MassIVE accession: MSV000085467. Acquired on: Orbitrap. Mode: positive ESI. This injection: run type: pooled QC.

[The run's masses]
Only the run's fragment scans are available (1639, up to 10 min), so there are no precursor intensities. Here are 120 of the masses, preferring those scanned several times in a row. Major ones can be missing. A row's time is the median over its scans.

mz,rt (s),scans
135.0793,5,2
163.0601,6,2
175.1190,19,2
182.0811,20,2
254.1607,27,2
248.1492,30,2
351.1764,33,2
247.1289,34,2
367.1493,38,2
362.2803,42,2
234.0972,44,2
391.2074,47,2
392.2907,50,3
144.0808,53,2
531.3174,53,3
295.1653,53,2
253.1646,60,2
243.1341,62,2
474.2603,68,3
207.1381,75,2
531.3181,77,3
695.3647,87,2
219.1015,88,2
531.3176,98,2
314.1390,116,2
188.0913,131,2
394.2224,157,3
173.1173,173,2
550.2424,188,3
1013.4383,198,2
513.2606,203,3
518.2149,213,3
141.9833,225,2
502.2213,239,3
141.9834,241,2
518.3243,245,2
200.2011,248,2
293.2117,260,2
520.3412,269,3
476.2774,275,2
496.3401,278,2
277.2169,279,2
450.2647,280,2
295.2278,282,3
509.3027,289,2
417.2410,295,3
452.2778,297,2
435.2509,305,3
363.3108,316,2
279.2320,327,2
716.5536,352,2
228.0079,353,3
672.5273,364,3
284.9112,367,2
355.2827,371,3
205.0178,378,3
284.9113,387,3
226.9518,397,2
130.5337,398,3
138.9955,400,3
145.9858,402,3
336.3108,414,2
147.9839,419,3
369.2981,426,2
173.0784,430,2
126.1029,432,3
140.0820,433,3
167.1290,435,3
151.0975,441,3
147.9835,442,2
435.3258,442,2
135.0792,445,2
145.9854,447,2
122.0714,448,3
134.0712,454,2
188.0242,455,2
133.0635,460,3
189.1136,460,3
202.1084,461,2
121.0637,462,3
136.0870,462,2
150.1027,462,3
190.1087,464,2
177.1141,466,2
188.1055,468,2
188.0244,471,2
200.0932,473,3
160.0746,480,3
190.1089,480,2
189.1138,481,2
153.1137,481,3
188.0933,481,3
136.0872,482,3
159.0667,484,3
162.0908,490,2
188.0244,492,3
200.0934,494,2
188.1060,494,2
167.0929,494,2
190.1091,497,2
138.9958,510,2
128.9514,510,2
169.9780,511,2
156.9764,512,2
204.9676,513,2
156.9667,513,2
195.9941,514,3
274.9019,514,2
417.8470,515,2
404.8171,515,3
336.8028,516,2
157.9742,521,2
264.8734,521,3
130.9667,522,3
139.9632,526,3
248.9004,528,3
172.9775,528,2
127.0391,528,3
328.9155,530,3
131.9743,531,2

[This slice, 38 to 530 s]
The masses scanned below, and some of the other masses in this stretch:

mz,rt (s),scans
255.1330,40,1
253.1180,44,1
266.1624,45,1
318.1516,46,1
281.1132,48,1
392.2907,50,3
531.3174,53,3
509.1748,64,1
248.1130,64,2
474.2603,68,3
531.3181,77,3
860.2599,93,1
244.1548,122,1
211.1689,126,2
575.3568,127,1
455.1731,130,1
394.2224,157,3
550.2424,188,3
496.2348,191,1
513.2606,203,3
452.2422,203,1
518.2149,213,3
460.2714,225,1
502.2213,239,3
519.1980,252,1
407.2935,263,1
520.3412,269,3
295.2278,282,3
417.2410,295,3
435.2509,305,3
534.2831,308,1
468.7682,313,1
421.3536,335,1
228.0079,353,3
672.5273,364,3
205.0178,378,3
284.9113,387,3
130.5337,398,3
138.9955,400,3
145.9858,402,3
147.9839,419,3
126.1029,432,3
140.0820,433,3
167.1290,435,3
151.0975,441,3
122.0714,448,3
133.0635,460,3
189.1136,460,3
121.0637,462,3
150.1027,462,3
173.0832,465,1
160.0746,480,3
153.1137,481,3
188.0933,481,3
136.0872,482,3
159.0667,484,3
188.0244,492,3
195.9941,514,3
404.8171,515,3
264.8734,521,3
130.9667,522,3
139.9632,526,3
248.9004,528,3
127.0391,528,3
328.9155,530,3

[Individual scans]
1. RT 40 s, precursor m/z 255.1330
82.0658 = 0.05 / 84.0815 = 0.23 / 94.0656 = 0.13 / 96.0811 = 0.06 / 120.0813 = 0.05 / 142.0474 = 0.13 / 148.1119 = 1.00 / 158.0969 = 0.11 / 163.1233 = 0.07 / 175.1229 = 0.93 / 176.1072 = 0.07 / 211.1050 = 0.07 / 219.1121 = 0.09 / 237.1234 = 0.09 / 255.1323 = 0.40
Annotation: [M+H]+ of C12H18N2O4, probably pyrraline, NC(CCCCn1c(C=O)ccc1CO)C(=O)O. Likely class: Carboxylic acids and derivatives.
Fragment ions: 82.0658 C5H8N+ | 84.0815 C5H10N+ | 94.0656 C6H8N+ | 96.0811 C6H10N+ | 120.0813 C8H10N+ | 148.1119 C10H14N+ | 158.0969 C11H12N+ | 163.1233 C10H15N2+ (loss of C2H4O4) | 175.1229 C11H15N2+ (loss of CH4O4) | 176.1072 C11H14NO+ (loss of CH5NO3) | 219.1121 C12H15N2O2+ (loss of 2 H2O) | 237.1234 C12H17N2O3+ (loss of H2O) | 255.1323 precursor
Possible structures for C12H18N2O4 [M+H]+ (probability): 70% pyrraline, NC(CCCCn1c(C=O)ccc1CO)C(=O)O | 4% NC(CCCCc1cc(CO)[nH]c1C=O)C(=O)O | 26% none of these

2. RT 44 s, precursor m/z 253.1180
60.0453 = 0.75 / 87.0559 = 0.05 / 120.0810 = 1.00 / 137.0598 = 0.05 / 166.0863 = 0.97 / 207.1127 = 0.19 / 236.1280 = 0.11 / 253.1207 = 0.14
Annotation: [M+H]+ of C12H16N2O4: Ser-phe, NC(CO)C(=O)NC(Cc1ccccc1)C(=O)O, or an isomer much like it. Likely class: Carboxylic acids and derivatives.
Fragment ions: 60.0453 C2H6NO+ | 87.0559 C3H7N2O+ | 120.0810 C8H10N+ | 137.0598 C8H9O2+ | 166.0863 C9H12NO2+ (loss of C3H5NO2) | 207.1127 C11H15N2O2+ (loss of CH2O2) | 253.1207 precursor

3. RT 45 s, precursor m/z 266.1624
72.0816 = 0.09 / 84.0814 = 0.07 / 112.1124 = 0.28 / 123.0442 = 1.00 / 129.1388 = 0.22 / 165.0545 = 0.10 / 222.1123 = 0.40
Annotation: Low-mass fragments fit 129.1388 C7H17N2+, 112.1124 C7H14N+, 84.0814 C5H10N+. No formula scored well. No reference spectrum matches.

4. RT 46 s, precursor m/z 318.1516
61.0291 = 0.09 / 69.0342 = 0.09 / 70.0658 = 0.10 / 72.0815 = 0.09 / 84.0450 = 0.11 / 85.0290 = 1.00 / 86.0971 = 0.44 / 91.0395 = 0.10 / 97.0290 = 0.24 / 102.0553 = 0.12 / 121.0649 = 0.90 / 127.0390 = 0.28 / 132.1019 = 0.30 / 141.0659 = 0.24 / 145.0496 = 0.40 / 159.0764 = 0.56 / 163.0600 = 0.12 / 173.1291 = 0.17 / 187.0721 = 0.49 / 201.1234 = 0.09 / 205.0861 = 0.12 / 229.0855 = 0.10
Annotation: Low-mass fragments fit 132.1019 C6H14NO2+, 121.0649 C8H9O+, 102.0553 C4H8NO2+, 97.0290 C5H5O2+, 91.0395 C3H7O3+, 86.0971 C5H12N+, 85.0290 C4H5O2+, 84.0450 C4H6NO+, 72.0815 C4H10N+, 70.0658 C4H8N+, 61.0291 C2H5O2+. Possible markers: 86.0971 (leucine or isoleucine immonium). No formula scored well. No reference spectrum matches.

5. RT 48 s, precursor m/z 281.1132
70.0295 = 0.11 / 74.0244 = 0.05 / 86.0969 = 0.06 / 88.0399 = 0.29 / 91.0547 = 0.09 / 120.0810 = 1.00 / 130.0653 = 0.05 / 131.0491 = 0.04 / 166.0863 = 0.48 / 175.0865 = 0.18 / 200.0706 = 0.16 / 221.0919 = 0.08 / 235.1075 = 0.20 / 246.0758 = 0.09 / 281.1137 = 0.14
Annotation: Level 2: Asp-Phe | C13H16N2O5 | [M+H]+ | NC(CC(=O)O)C(=O)NC(Cc1ccccc1)C(=O)O. (Carboxylic acids and derivatives).
Fragment ions: 70.0295 C3H4NO+ | 88.0399 C3H6NO2+ | 91.0547 C7H7+ benzyl/tropylium | 120.0810 C8H10N+ phenylalanine immonium | 130.0653 C9H8N+ | 131.0491 C9H7O+ | 166.0863 C9H12NO2+ from *NC(Cc1ccccc1)C(=O)O | 175.0865 C10H11N2O+ | 200.0706 C12H10NO2+ | 221.0919 C11H13N2O3+ from *C(N)C(=O)NC(Cc1ccccc1)C(=O)O | 235.1075 C12H15N2O3+ (loss of CH2O2) | 246.0758 C13H12NO4+ (loss of H2O + NH3) | 281.1137 precursor

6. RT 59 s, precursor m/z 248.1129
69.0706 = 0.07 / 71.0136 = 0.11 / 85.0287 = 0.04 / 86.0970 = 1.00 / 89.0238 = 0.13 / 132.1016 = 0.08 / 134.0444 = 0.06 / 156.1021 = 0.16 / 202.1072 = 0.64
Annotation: Ion C10H18NO6+, likely [M+H]+ of C10H17NO6; structure open. Likely class: Carboxylic acids and derivatives.
Fragment ions: 69.0706 C5H9+ | 71.0136 C3H3O2+ | 85.0287 C4H5O2+ | 86.0970 C5H12N+ | 89.0238 C3H5O3+ | 132.1016 C6H14NO2+ | 134.0444 C4H8NO4+ | 156.1021 C8H14NO2+ (loss of C2H4O4) | 202.1072 C9H16NO4+ (loss of CH2O2)
Possible structures for C10H17NO6 [M+H]+ (probability): 37% CCC(C)C(NC(=O)CC(O)C(=O)O)C(=O)O | 63% none of these

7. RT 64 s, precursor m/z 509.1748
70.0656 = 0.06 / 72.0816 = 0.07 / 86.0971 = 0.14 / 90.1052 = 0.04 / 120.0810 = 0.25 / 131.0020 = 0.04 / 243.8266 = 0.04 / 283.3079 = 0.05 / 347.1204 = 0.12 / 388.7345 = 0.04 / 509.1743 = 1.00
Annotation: Low-mass fragments fit 120.0810 C8H10N+, 86.0971 C5H12N+, 70.0656 C4H8N+. Possible markers: 120.0810 (phenylalanine immonium), 86.0971 (leucine or isoleucine immonium), 70.0656 (proline immonium). No formula scored well. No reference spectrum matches.

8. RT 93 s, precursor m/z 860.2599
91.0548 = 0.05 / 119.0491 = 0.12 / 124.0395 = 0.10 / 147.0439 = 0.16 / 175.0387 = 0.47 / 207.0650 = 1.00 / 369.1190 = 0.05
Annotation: Low-mass fragments fit 124.0395 C6H6NO2+, 91.0548 C7H7+. No formula scored well. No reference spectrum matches.

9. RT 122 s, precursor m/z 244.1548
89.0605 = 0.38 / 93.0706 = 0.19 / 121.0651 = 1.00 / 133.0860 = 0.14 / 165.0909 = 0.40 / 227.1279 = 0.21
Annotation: [M+NH4]+ of C12H18O4, probably 2-[2-(2-phenoxyethoxy)ethoxy]ethanol, OCCOCCOCCOc1ccccc1. Likely class: Phenol ethers.
Fragment ions: 89.0605 C4H9O2+ from *CCOCCO | 93.0706 C7H9+ | 121.0651 C8H9O+ from *CCOc1ccccc1 | 133.0860 C6H13O3+ from *CCOCCOCCO | 165.0909 C10H13O2+ from *CCOCCOc1ccccc1 | 227.1279 C12H19O4+ (loss of NH3)
Possible structures for C12H18O4 [M+NH4]+ (probability): 74% 2-[2-(2-phenoxyethoxy)ethoxy]ethanol, OCCOCCOCCOc1ccccc1 | 26% none of these

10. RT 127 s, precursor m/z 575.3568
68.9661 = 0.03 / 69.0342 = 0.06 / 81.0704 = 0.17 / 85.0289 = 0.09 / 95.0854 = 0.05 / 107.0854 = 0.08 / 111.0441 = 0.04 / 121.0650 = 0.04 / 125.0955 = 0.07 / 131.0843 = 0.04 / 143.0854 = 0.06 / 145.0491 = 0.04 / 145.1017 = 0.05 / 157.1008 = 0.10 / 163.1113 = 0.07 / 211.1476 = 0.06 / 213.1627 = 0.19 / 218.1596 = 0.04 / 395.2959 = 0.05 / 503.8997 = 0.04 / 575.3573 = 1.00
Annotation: Ion formula C33H51O8+; adduct and structure open.
Fragment ions: 69.0342 C4H5O+ | 81.0704 C6H9+ | 85.0289 C4H5O2+ | 95.0854 C7H11+ | 107.0854 C8H11+ | 111.0441 C6H7O2+ | 121.0650 C8H9O+ | 125.0955 C8H13O+ | 143.0854 C11H11+ | 145.0491 C6H9O4+ | 145.1017 C11H13+ | 157.1008 C12H13+ | 163.1113 C11H15O+ | 211.1476 C16H19+ | 395.2959 C27H39O2+ | 575.3573 precursor
Possible structures (probability): 7% floribundasaponin A, CC1CCC2(OC1)OC1CC3C4CC=C5CC(OC6OC(CO)C(O)C(O)C6O)CCC5(C)C4CCC3(C)C1(O)C2C as [M+H-H2O]+ | 3% CC1=C(CCC(C)COC2OC(CO)C(O)C(O)C2O)OC2CC3C4CCC5=CC(=O)CCC5(C)C4CCC3(C)C12 as [M+H]+ | 3% CC1CCC2(OC1)OC1C=C3C4CC=C5CC(OC6OC(CO)C(O)C(O)C6O)CCC5(C)C4CCC3(C)C1C2C as [M+H]+ (in silico) | 87% none of these

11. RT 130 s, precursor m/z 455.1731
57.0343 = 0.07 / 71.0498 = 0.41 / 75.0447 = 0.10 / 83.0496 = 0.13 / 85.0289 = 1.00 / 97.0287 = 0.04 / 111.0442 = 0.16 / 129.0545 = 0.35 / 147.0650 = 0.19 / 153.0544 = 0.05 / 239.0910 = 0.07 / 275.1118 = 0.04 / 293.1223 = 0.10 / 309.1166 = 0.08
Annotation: Tentative formulas, best first: C22H31O8S+ 0.68. The first would be C22H30O8S as [M+H]+. Under C22H31O8S+: assigned ions: 309.1166 C16H21O4S+, 293.1223 C12H21O8+, 275.1118 C12H19O7+, 239.0910 C12H15O5+, 153.0544 C8H9O3+, 147.0650 C6H11O4+, 129.0545 C6H9O3+, 111.0442 C6H7O2+, 97.0287 C5H5O2+, 85.0289 C4H5O2+, 83.0496 C5H7O+, 75.0447 C3H7O2+, 71.0498 C4H7O+, 57.0343 C3H5O+. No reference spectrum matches.

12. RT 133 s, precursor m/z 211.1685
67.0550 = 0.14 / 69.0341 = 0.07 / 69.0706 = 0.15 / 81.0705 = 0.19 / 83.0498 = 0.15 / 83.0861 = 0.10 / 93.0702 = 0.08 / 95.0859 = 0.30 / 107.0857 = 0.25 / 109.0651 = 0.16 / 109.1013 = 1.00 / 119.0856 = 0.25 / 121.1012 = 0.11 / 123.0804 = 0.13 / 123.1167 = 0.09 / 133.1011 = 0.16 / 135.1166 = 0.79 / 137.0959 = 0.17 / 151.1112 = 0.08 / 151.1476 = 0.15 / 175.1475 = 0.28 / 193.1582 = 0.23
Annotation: Ion C13H23O2+, likely [M+H]+ of C13H22O2; structure open.
Fragment ions: 67.0550 C5H7+ | 69.0341 C4H5O+ | 69.0706 C5H9+ | 81.0705 C6H9+ | 83.0498 C5H7O+ | 83.0861 C6H11+ | 93.0702 C7H9+ | 95.0859 C7H11+ | 107.0857 C8H11+ | 109.0651 C7H9O+ | 109.1013 C8H13+ | 121.1012 C9H13+ (loss of C4H10O2) | 123.0804 C8H11O+ (loss of C5H12O) | 123.1167 C9H15+ (loss of C4H8O2) | 133.1011 C10H13+ | 135.1166 C10H15+ (loss of C3H8O2) | 137.0959 C9H13O+ (loss of C4H10O) | 151.1112 C10H15O+ (loss of C3H8O) | 151.1476 C11H19+ (loss of C2H4O2) | 175.1475 C13H19+ (loss of 2 H2O) | 193.1582 C13H21O+ (loss of H2O)

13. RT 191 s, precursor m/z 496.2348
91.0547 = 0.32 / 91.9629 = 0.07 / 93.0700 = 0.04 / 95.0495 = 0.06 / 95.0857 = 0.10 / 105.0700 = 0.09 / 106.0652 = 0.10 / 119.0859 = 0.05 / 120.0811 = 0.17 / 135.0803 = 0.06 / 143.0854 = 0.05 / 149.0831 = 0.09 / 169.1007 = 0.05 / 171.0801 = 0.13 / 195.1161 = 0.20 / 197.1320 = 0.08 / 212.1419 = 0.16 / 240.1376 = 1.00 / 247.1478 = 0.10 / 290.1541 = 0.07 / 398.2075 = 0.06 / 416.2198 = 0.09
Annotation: Ion C28H34NO7+, likely [M+H]+ of C28H33NO7; structure open.
Fragment ions: 91.0547 C7H7+ | 93.0700 C7H9+ | 95.0495 C6H7O+ | 95.0857 C7H11+ | 105.0700 C8H9+ | 106.0652 C7H8N+ | 119.0859 C9H11+ | 120.0811 C8H10N+ | 135.0803 C9H11O+ | 143.0854 C11H11+ | 169.1007 C13H13+ | 171.0801 C12H11O+ | 197.1320 C15H17+ | 240.1376 C16H18NO+ | 247.1478 C19H19+ | 290.1541 C20H20NO+
Possible structures for C28H33NO7 [M+H]+ (probability): 22% CC1=C(C)C2C(Cc3ccccc3)NC(=O)C23OC(=O)OC=CC(C)(O)C(=O)C(C)CC=CC3C1O | 13% Cytochalasine, CC1CC=CC2C3OC3(C)C(C)C3C(Cc4ccccc4)NC(=O)C23OC(=O)OC=CC(C)(O)C1=O | 65% none of these

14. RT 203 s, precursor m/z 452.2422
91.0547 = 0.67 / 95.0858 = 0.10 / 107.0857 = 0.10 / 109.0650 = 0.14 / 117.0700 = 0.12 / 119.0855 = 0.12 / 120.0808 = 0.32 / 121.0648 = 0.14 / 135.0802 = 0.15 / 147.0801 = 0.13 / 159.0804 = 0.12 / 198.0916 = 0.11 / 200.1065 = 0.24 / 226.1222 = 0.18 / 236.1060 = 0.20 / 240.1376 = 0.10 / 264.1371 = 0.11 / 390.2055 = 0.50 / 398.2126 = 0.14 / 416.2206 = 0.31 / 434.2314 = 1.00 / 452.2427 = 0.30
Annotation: Ion formula C27H34NO5+; adduct and structure open. May be an in-source fragment.
Fragment ions: 91.0547 C7H7+ | 95.0858 C7H11+ | 107.0857 C8H11+ | 109.0650 C7H9O+ | 117.0700 C9H9+ | 119.0855 C9H11+ | 120.0808 C8H10N+ | 121.0648 C8H9O+ | 135.0802 C9H11O+ | 147.0801 C10H11O+ | 159.0804 C11H11O+ | 198.0916 C13H12NO+ | 200.1065 C13H14NO+ | 226.1222 C15H16NO+ | 240.1376 C16H18NO+ | 390.2055 C25H28NO3+ (loss of C2H6O2) | 398.2126 C27H28NO2+ (loss of 3 H2O) | 452.2427 precursor

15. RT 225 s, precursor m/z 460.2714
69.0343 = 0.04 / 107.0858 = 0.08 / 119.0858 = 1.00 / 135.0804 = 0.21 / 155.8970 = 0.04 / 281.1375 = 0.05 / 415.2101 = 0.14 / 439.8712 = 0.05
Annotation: Low-mass fragments fit 135.0804 C9H11O+, 119.0858 C9H11+, 107.0858 C8H11+. No formula scored well. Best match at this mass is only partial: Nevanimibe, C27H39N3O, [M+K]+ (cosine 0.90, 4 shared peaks).

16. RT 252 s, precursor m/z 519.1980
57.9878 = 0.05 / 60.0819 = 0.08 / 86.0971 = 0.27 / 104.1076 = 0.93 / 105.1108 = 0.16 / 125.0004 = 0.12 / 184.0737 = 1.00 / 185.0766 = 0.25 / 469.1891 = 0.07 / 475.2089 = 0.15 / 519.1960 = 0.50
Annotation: Neutral losses: CO2 to 475.2089. Low-mass fragments fit 104.1076 C5H14NO+, 86.0971 C5H12N+. Possible markers: 104.1076 (choline). Tentative formulas, best first: C25H31N2O10+ 0.22. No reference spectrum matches.

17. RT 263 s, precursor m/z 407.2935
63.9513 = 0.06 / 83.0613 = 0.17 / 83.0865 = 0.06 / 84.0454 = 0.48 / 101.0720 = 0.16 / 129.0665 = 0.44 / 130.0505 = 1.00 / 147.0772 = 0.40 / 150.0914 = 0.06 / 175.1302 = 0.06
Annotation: Low-mass fragments fit 150.0914 C9H12NO+, 147.0772 C5H11N2O3+, 130.0505 C5H8NO3+, 129.0665 C5H9N2O2+. No formula scored well. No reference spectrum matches.

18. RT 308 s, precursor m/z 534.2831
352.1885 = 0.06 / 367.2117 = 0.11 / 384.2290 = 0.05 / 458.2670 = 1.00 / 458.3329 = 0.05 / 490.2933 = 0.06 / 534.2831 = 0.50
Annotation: Tentative formulas, best first: C25H45NO9P+ 0.57. The first would be C25H44NO9P as [M+H]+. Under C25H45NO9P+: assigned ions: 490.2933 C24H45NO7P+, 458.2670 C23H41NO6P+, 384.2290 C20H35NO4P+, 367.2117 C20H31O6+, 352.1885 C15H31NO6P+. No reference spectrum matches.

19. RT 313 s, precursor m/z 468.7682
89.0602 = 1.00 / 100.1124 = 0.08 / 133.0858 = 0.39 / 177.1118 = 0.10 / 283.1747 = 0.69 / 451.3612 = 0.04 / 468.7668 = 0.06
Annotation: Low-mass fragments fit 133.0858 C6H13O3+, 100.1124 C6H14N+, 89.0602 C4H9O2+. Possible markers: 133.0858 (polyethylene glycol unit), 89.0602 (polyethylene glycol unit). No formula scored well. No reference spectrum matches.

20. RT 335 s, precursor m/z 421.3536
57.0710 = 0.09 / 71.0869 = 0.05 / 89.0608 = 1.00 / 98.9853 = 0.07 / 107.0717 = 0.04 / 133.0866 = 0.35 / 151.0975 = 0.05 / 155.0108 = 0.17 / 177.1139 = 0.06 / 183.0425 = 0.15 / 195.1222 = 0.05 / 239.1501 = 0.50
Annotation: Ion C23H49O6+, likely [M+H]+ of C23H48O6; structure open. This scan alone may not settle the call.
Fragment ions: 151.0975 C6H15O4+ | 195.1222 C8H19O5+ | 239.1501 C10H23O6+

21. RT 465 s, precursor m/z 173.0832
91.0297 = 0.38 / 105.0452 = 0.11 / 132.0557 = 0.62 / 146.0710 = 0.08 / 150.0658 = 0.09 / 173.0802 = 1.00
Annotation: Low-mass fragments fit 146.0710 C8H8N3+, 132.0557 C7H6N3+, 105.0452 C6H5N2+, 91.0297 C5H3N2+. No formula scored well. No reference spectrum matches.

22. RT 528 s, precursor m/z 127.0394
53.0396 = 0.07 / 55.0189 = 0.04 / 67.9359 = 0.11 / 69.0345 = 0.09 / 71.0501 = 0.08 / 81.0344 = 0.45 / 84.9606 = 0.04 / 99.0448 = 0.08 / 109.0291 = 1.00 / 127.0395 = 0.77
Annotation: Ion formula C6H7O3+; adduct and structure open. This scan alone may not settle the call.
Fragment ions: 53.0396 C4H5+ (loss of C2H2O3) | 69.0345 C4H5O+ (loss of C2H2O2) | 71.0501 C4H7O+ (loss of C2O2) | 81.0344 C5H5O+ (loss of CH2O2) | 99.0448 C5H7O2+ (loss of CO) | 109.0291 C6H5O2+ (loss of H2O) | 127.0395 precursor

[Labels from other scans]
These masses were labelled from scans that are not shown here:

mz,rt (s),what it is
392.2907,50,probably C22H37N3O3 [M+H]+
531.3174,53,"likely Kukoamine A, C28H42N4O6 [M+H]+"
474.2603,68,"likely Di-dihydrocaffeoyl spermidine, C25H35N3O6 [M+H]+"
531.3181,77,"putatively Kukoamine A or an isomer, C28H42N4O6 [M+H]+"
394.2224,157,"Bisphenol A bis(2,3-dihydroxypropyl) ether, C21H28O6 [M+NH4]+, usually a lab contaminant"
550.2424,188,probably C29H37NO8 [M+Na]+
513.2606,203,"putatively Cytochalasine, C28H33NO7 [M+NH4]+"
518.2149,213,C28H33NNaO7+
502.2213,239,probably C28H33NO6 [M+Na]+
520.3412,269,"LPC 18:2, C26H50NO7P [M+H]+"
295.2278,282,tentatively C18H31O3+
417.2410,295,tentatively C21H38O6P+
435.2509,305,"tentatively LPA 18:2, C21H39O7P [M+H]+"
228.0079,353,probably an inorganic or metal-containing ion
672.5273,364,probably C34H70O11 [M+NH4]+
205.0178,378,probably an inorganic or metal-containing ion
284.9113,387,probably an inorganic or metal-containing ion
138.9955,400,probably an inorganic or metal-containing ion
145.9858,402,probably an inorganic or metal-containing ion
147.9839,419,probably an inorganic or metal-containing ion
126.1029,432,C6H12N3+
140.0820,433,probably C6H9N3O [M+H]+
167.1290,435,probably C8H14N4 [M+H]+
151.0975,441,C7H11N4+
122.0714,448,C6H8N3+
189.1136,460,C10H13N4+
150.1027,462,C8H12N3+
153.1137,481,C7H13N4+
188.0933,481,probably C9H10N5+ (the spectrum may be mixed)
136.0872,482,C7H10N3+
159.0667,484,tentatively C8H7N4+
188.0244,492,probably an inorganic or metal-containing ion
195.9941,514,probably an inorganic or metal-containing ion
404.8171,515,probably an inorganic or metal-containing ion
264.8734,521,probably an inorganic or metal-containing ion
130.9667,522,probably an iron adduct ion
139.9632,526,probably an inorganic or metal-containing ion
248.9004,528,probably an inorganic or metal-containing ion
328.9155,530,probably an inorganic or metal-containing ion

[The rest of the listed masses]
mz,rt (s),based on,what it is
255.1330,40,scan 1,"likely pyrraline, C12H18N2O4 [M+H]+"
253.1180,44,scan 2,"Ser-phe or an isomer, C12H16N2O4 [M+H]+"
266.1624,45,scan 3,not assigned
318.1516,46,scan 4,not assigned
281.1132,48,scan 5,"putatively Asp-Phe, C13H16N2O5 [M+H]+"
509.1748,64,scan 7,not assigned
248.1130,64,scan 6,probably C10H17NO6 [M+H]+
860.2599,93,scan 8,not assigned
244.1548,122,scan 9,"likely 2-[2-(2-phenoxyethoxy)ethoxy]ethanol, C12H18O4 [M+NH4]+, usually a lab contaminant"
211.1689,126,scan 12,probably C13H22O2 [M+H]+
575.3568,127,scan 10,C33H51O8+
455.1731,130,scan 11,not assigned
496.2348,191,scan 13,probably C28H33NO7 [M+H]+
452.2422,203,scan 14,C27H34NO5+
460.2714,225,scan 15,not assigned
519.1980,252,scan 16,not assigned
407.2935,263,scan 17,not assigned
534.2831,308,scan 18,not assigned
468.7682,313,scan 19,not assigned
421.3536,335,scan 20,probably C23H48O6 [M+H]+
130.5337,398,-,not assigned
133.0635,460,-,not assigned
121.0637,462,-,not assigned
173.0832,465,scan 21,not assigned
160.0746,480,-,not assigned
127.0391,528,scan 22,probably C6H7O3+